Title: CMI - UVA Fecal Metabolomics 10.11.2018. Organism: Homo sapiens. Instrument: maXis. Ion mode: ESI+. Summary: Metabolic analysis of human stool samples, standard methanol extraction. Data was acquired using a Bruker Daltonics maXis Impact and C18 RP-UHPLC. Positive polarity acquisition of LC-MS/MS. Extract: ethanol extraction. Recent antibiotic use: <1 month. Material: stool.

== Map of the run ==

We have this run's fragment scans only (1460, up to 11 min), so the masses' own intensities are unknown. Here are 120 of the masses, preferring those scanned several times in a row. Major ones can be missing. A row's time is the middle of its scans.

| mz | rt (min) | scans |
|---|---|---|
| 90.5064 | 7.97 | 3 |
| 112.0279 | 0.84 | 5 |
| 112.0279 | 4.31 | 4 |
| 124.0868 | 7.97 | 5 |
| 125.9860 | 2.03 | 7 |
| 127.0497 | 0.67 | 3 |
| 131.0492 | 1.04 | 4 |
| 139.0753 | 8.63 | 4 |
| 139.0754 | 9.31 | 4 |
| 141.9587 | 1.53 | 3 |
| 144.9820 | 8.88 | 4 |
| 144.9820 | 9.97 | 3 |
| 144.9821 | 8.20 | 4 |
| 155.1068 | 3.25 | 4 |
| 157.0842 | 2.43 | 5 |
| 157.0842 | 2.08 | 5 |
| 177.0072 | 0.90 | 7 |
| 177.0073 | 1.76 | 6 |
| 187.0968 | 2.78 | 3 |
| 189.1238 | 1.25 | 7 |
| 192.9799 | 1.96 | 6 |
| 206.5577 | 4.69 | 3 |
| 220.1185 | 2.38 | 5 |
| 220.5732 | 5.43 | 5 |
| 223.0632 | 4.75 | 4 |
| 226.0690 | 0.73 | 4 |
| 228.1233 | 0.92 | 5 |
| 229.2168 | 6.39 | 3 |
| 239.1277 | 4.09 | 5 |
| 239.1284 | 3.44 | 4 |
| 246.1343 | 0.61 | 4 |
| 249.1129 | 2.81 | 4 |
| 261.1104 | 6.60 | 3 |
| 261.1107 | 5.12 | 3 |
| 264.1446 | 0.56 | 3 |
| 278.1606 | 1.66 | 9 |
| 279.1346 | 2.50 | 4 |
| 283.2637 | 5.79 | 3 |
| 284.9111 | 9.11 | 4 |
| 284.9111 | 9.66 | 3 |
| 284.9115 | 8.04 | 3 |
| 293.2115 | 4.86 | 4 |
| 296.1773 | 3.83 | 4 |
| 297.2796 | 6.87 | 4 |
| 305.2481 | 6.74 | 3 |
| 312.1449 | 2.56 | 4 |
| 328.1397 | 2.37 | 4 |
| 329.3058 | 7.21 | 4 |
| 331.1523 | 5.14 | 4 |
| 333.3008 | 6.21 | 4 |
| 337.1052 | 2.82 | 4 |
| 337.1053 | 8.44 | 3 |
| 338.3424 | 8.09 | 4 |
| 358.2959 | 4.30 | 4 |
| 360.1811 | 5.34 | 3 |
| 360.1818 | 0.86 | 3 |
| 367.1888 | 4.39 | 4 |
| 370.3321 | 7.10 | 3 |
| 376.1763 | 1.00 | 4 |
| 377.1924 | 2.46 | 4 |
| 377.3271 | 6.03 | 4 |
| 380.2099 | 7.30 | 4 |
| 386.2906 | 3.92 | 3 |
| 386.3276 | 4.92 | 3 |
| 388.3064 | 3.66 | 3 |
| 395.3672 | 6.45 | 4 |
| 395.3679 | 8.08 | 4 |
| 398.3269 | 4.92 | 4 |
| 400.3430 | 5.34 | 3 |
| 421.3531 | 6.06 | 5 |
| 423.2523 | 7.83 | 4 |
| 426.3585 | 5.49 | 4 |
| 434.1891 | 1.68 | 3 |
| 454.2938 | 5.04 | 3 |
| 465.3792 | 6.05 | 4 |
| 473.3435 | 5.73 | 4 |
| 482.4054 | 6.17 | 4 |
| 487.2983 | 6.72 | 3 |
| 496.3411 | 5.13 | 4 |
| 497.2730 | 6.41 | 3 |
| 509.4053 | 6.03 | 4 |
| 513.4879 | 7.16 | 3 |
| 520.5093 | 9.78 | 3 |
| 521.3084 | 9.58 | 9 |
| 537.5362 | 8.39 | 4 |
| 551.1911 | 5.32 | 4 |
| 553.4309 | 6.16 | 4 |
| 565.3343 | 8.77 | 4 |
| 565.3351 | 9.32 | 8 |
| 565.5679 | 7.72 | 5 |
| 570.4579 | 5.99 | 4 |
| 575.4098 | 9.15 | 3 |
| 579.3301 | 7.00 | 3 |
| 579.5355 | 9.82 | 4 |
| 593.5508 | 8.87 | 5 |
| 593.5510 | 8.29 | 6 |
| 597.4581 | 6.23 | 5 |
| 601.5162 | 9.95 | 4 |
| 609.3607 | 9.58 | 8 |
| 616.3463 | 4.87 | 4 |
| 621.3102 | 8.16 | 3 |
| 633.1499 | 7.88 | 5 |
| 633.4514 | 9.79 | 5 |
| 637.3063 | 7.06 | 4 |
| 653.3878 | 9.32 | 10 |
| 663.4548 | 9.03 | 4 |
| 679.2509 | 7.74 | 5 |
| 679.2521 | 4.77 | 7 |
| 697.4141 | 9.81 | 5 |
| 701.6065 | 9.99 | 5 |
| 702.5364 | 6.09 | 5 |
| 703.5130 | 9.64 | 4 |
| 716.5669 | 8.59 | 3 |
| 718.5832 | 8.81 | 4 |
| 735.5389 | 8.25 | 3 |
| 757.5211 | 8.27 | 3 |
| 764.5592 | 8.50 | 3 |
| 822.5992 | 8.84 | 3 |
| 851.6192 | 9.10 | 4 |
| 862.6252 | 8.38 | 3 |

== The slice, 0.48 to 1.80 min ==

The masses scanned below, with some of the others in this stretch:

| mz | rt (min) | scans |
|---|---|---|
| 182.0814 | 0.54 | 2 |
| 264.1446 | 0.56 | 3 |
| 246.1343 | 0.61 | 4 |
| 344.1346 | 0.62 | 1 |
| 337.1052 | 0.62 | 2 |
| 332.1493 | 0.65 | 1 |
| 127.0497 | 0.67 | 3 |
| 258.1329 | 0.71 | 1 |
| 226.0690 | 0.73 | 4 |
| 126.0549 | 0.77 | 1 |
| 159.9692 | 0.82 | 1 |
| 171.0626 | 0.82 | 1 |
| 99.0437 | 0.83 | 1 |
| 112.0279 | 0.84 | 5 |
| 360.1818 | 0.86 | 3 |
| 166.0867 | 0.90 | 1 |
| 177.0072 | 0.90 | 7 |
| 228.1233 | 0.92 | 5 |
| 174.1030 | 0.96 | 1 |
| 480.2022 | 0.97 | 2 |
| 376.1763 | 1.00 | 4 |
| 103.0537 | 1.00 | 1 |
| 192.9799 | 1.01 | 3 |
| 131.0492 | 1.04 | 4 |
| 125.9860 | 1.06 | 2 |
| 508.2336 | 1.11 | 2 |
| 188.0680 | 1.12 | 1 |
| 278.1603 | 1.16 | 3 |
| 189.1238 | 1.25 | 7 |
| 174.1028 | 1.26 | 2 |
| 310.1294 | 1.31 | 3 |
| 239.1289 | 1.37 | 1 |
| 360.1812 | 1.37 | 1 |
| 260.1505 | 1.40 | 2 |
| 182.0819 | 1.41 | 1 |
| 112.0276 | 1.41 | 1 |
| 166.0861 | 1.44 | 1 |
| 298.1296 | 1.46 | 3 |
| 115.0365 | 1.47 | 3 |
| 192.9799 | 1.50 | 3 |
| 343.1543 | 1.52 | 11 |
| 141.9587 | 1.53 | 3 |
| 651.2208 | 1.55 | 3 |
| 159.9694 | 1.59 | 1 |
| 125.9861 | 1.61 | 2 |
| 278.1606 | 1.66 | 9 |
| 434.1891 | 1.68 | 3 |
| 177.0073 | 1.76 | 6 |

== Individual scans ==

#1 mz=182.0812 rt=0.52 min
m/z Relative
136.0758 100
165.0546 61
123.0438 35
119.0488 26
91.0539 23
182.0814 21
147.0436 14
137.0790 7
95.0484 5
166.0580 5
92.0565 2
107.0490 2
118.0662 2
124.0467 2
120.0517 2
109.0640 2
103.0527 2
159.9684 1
The ion is C9H12NO3+. Estimated probability 1.00. Likely class: Carboxylic acids and derivatives.
Fragment ions: m/z 91.0539 C7H7+ loss of C2H5NO3; m/z 95.0484 C6H7O+ loss of C3H5NO2; m/z 119.0488 C8H7O+ loss of CH5NO2; m/z 123.0438 C7H7O2+ loss of C2H5NO; m/z 136.0758 C8H10NO+ loss of CH2O2; m/z 147.0436 C9H7O2+ loss of H2O + NH3; m/z 165.0546 C9H9O3+ loss of NH3; m/z 182.0814 C9H12NO3+ (precursor)

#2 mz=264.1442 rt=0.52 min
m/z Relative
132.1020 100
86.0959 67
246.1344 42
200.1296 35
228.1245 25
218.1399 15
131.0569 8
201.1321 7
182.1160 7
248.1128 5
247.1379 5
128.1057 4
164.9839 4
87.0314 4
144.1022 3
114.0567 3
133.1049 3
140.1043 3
Likely formula C11H21NO6 ([M+H]+, ion C11H22NO6+). Estimated probability 0.96. Likely class: Carboxylic acids and derivatives.
Fragment ions: m/z 86.0959 C5H12N+; m/z 132.1020 C6H14NO2+; m/z 246.1344 C11H20NO5+ loss of H2O; m/z 248.1128 C10H18NO6+ loss of CH4
Structure candidates for C11H21NO6 [M+H]+, most likely first: CC(C)CC(NCC(=O)C(O)C(O)CO)C(=O)O (0.08); CC(C)CC(NC1OC(CO)C(O)C1O)C(=O)O (in silico) (0.03); CC(C)CC(NC(=O)CC(O)C(O)CO)C(=O)O (in silico) (0.03); not listed (0.86)

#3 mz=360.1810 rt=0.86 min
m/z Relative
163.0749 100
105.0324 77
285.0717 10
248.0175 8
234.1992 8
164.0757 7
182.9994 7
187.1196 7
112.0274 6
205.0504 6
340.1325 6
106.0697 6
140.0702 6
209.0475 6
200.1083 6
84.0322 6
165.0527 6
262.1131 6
The ion is C20H26NO5+. Estimated probability 0.98.
Fragment ions: m/z 140.0702 C7H10NO2+; m/z 163.0749 C10H11O2+

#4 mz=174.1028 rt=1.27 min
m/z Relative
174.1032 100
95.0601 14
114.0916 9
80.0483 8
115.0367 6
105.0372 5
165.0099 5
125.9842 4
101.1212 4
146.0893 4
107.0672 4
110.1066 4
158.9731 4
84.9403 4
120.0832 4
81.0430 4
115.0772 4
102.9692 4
Likely formula C10H11N3 ([M+H]+, ion C10H12N3+).

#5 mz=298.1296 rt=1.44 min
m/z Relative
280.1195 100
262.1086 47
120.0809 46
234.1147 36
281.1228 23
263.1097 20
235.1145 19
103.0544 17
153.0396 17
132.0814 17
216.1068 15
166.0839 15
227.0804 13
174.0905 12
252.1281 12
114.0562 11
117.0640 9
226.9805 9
Best ion formula, uncertain: C14H20NO6+.

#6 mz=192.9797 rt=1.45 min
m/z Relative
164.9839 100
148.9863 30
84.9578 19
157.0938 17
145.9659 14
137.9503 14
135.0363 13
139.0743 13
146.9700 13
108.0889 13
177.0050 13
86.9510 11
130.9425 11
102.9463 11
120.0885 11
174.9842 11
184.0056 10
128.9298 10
Reads as inorganic or metal-containing ion. Estimated probability 0.65.

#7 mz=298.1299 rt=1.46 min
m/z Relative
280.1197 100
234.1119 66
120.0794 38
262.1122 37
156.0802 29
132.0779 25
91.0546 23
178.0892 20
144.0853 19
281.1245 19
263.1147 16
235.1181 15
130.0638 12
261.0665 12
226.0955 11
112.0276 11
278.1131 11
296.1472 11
The ion is C14H20NO6+. A better scan would help confirm this.

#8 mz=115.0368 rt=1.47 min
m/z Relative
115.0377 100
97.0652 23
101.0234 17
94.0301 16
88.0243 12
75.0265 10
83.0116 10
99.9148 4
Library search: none. No formula scored well.

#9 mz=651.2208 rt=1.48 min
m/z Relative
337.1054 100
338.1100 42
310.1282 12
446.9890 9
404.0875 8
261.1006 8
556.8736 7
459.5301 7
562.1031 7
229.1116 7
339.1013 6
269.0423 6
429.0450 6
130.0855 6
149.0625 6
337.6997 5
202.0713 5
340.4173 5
Best ion formula, uncertain: C36H36NaO10+. A better scan would help confirm this. Estimated probability 0.81.
Fragment ions: m/z 269.0423 C13H10NaO5+; m/z 337.1054 C18H18NaO5+; m/z 339.1013 C23H15O3+

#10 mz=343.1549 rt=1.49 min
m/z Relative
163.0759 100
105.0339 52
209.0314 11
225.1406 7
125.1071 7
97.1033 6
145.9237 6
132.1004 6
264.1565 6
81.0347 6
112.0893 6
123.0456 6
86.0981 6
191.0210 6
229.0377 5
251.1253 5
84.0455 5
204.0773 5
[M+H]+ of C20H22O5; probably Di(propylene glycol) dibenzoate, CC(COCC(C)OC(=O)c1ccccc1)OC(=O)c1ccccc1 or a near isomer. Estimated probability 0.74.
Fragment ions: m/z 105.0339 C7H5O+; m/z 163.0759 C10H11O2+
Structure candidates for C20H22O5 [M+H]+, most likely first: Di(propylene glycol) dibenzoate, CC(COCC(C)OC(=O)c1ccccc1)OC(=O)c1ccccc1 (0.45); 2-(2-benzoyloxypropoxy)propyl benzoate, CC(COC(=O)c1ccccc1)OCC(C)OC(=O)c1ccccc1 (0.24); 3-(3-benzoyloxypropoxy)propyl benzoate, O=C(OCCCOCCCOC(=O)c1ccccc1)c1ccccc1 (0.10); not listed (0.21)

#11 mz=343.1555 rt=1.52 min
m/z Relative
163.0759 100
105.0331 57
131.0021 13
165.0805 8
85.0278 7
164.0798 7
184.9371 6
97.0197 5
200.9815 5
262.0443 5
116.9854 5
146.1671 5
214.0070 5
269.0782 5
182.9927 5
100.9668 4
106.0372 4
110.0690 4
[M+H]+ of C20H22O5; a weak lead is Di(propylene glycol) dibenzoate, CC(COCC(C)OC(=O)c1ccccc1)OC(=O)c1ccccc1 or something close to it. Estimated probability 0.58.
Fragment ions: m/z 85.0278 C4H5O2+; m/z 105.0331 C7H5O+; m/z 163.0759 C10H11O2+
Structure candidates for C20H22O5 [M+H]+, most likely first: Di(propylene glycol) dibenzoate, CC(COCC(C)OC(=O)c1ccccc1)OC(=O)c1ccccc1 (0.45); 2-(2-benzoyloxypropoxy)propyl benzoate, CC(COC(=O)c1ccccc1)OCC(C)OC(=O)c1ccccc1 (0.22); 3-(3-benzoyloxypropoxy)propyl benzoate, O=C(OCCCOCCCOC(=O)c1ccccc1)c1ccccc1 (0.07); not listed (0.26)

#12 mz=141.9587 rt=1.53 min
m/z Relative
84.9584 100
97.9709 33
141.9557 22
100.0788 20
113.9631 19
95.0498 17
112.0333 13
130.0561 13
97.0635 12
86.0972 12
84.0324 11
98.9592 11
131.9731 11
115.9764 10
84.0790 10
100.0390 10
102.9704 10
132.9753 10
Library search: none. No formula scored well. Mass differences fit CO to 113.9631.

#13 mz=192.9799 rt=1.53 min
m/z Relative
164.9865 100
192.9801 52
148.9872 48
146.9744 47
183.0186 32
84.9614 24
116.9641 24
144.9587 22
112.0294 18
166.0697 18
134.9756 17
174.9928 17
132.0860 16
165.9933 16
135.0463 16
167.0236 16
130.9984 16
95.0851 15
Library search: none. No formula scored well. Mass differences fit CH2O2 to 146.9744.

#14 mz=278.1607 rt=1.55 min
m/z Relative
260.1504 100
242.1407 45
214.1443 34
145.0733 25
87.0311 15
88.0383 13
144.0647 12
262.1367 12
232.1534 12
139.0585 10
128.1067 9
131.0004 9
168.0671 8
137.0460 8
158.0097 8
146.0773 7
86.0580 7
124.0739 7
The ion is C12H24NO6+. A better scan would help confirm this.

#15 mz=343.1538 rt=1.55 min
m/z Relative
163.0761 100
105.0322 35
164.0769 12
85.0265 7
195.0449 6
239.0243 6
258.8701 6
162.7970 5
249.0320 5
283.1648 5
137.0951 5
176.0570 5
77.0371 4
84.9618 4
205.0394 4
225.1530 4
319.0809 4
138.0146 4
[M+H]+ of C20H22O5; probably Di(propylene glycol) dibenzoate, CC(COCC(C)OC(=O)c1ccccc1)OC(=O)c1ccccc1 or a near isomer. Estimated probability 0.74. Likely class: Benzene and substituted derivatives.
Fragment ions: m/z 137.0951 C9H13O+; m/z 163.0761 C10H11O2+; m/z 195.0449 C13H7O2+
Structure candidates for C20H22O5 [M+H]+, most likely first: Di(propylene glycol) dibenzoate, CC(COCC(C)OC(=O)c1ccccc1)OC(=O)c1ccccc1 (0.45); 2-(2-benzoyloxypropoxy)propyl benzoate, CC(COC(=O)c1ccccc1)OCC(C)OC(=O)c1ccccc1 (0.05); 3-(3-benzoyloxypropoxy)propyl benzoate, O=C(OCCCOCCCOC(=O)c1ccccc1)c1ccccc1 (0.04); not listed (0.46)

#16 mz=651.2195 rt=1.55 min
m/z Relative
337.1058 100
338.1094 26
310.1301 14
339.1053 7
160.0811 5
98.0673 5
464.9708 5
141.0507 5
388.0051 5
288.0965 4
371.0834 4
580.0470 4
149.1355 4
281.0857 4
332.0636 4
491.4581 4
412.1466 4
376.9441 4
Best ion formula, uncertain: C36H36NaO10+. A better scan would help confirm this. Estimated probability 0.59.
Fragment ions: m/z 281.0857 C10H17O9+; m/z 337.1058 C20H17O5+; m/z 339.1053 C14H20NaO8+

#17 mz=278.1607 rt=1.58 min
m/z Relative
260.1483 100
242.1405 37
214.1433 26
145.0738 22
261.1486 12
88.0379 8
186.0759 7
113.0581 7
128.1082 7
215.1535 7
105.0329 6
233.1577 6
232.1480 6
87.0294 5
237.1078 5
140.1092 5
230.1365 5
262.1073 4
Best ion formula, uncertain: C12H24NO6+. A better scan would help confirm this. Estimated probability 0.80.
Fragment ions: m/z 105.0329 C7H5O+; m/z 214.1433 C11H20NO3+ loss of CH2O2 + H2O; m/z 260.1483 C12H22NO5+ loss of H2O

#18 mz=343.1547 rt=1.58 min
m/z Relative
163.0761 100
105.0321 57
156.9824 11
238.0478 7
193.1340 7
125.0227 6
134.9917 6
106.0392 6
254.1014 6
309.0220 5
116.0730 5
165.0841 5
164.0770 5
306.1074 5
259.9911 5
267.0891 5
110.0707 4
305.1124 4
[M+H]+ of C20H22O5; a weak lead is Di(propylene glycol) dibenzoate, CC(COCC(C)OC(=O)c1ccccc1)OC(=O)c1ccccc1 or something close to it. Estimated probability 0.58.
Fragment ions: m/z 125.0227 C6H5O3+; m/z 163.0761 C10H11O2+
Structure candidates for C20H22O5 [M+H]+, most likely first: Di(propylene glycol) dibenzoate, CC(COCC(C)OC(=O)c1ccccc1)OC(=O)c1ccccc1 (0.45); 2-(2-benzoyloxypropoxy)propyl benzoate, CC(COC(=O)c1ccccc1)OCC(C)OC(=O)c1ccccc1 (0.19); 3-(3-benzoyloxypropoxy)propyl benzoate, O=C(OCCCOCCCOC(=O)c1ccccc1)c1ccccc1 (0.09); not listed (0.27)

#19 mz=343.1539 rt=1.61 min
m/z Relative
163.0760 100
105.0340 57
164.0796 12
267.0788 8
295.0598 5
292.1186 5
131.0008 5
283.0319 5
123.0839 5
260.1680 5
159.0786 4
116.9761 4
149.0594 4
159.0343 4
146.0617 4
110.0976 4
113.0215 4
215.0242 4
[M+H]+ of C20H22O5; a weak lead is Di(propylene glycol) dibenzoate, CC(COCC(C)OC(=O)c1ccccc1)OC(=O)c1ccccc1 or something close to it. A better scan would help confirm this. Estimated probability 0.54.
Fragment ions: m/z 105.0340 C7H5O+; m/z 163.0760 C10H11O2+
Structure candidates for C20H22O5 [M+H]+, most likely first: Di(propylene glycol) dibenzoate, CC(COCC(C)OC(=O)c1ccccc1)OC(=O)c1ccccc1 (0.40); 2-(2-benzoyloxypropoxy)propyl benzoate, CC(COC(=O)c1ccccc1)OCC(C)OC(=O)c1ccccc1 (0.17); 3-(3-benzoyloxypropoxy)propyl benzoate, O=C(OCCCOCCCOC(=O)c1ccccc1)c1ccccc1 (0.08); not listed (0.35)

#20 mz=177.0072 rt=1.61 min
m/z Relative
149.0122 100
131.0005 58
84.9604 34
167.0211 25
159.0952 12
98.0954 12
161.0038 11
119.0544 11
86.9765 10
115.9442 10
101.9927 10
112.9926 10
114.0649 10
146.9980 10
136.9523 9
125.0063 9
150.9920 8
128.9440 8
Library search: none. No formula scored well. Mass differences fit CO to 149.0122, CH2O2 to 131.0005.

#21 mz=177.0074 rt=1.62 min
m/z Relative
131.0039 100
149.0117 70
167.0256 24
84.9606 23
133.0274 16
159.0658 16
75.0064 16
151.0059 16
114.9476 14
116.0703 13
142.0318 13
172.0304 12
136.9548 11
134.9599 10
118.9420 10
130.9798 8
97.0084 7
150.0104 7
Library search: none. No formula scored well. Mass differences fit CO to 149.0117, C3H6 to 134.9599.

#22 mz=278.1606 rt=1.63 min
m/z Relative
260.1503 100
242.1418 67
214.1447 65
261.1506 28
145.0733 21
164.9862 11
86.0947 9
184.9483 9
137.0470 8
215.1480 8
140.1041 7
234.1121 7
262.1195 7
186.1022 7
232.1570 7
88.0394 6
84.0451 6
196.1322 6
The ion is C12H24NO6+. A better scan would help confirm this.

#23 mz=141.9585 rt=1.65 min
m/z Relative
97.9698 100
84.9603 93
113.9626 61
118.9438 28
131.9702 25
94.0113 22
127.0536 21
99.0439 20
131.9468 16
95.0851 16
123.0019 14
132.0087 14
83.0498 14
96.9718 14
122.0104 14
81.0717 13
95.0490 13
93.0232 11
Reads as inorganic or metal-containing ion. Estimated probability 0.80.

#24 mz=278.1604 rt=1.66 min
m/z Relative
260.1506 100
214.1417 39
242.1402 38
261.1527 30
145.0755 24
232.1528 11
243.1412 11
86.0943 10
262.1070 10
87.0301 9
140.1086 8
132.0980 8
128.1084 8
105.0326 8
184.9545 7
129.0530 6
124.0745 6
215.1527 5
The ion is C12H24NO6+. A better scan would help confirm this.

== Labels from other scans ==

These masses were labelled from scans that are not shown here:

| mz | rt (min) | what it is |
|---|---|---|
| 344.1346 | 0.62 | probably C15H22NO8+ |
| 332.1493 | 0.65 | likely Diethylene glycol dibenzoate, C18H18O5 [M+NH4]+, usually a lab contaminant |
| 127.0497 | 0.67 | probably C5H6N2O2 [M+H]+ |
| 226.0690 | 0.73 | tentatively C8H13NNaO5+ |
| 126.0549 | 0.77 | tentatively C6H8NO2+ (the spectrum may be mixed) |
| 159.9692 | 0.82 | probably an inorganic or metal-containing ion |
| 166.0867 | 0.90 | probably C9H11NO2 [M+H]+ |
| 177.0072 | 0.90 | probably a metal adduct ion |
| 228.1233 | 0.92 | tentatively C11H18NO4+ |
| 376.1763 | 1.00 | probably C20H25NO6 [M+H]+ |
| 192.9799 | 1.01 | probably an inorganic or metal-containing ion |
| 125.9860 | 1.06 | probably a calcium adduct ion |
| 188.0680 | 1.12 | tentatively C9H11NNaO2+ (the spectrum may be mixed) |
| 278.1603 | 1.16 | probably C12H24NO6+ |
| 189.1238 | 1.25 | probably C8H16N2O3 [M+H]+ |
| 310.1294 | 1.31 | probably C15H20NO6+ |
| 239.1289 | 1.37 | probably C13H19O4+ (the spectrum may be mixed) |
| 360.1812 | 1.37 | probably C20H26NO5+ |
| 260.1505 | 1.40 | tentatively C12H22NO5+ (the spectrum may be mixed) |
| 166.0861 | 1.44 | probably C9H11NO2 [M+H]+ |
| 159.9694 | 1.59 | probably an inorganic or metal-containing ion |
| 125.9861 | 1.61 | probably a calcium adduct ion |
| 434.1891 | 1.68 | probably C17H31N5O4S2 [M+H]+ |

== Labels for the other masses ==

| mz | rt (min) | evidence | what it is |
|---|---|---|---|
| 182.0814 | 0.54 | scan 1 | C9H12NO3+ |
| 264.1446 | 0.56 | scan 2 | probably C11H21NO6 [M+H]+ |
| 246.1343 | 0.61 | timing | probably [M+H-H2O]+ of the molecule that gives 264.1446 (C11H21NO6) |
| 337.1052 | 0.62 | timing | probably [M+Na]+ of the molecule that gives 332.1493 (likely Diethylene glycol dibenzoate), usually a lab contaminant |
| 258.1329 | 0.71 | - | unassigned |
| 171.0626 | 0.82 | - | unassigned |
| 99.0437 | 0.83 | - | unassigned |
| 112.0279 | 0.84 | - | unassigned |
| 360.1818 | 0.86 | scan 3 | C20H26NO5+ |
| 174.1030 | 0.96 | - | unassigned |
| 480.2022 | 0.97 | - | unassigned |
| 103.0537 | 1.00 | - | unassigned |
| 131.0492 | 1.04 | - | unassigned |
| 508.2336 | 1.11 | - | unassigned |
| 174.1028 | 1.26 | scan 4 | probably C10H11N3 [M+H]+ |
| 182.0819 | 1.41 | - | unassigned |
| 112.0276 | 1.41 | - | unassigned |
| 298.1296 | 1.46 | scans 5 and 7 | tentatively C14H20NO6+ |
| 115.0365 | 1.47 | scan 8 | unassigned |
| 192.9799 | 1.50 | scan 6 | probably an inorganic or metal-containing ion |
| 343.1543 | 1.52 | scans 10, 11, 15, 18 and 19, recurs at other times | likely Di(propylene glycol) dibenzoate or an isomer, C20H22O5 [M+H]+, usually a lab contaminant (perhaps background, or a peak's tail) |
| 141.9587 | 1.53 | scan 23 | probably an inorganic or metal-containing ion |
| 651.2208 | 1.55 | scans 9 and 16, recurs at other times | tentatively C36H36NaO10+ (perhaps background, or a peak's tail) |
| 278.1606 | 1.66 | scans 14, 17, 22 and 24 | probably C12H24NO6+ |
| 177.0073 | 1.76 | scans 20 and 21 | unassigned |

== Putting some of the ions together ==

- At 0.56 min, 2 masses probably come from one molecule, C11H21NO6: 264.1446 [M+H]+ and 246.1343 [M+H-H2O]+.
- At 0.65 min, 2 masses probably come from one molecule, likely Diethylene glycol dibenzoate (C18H18O5), usually a lab contaminant: 332.1493 [M+NH4]+ and 337.1052 [M+Na]+.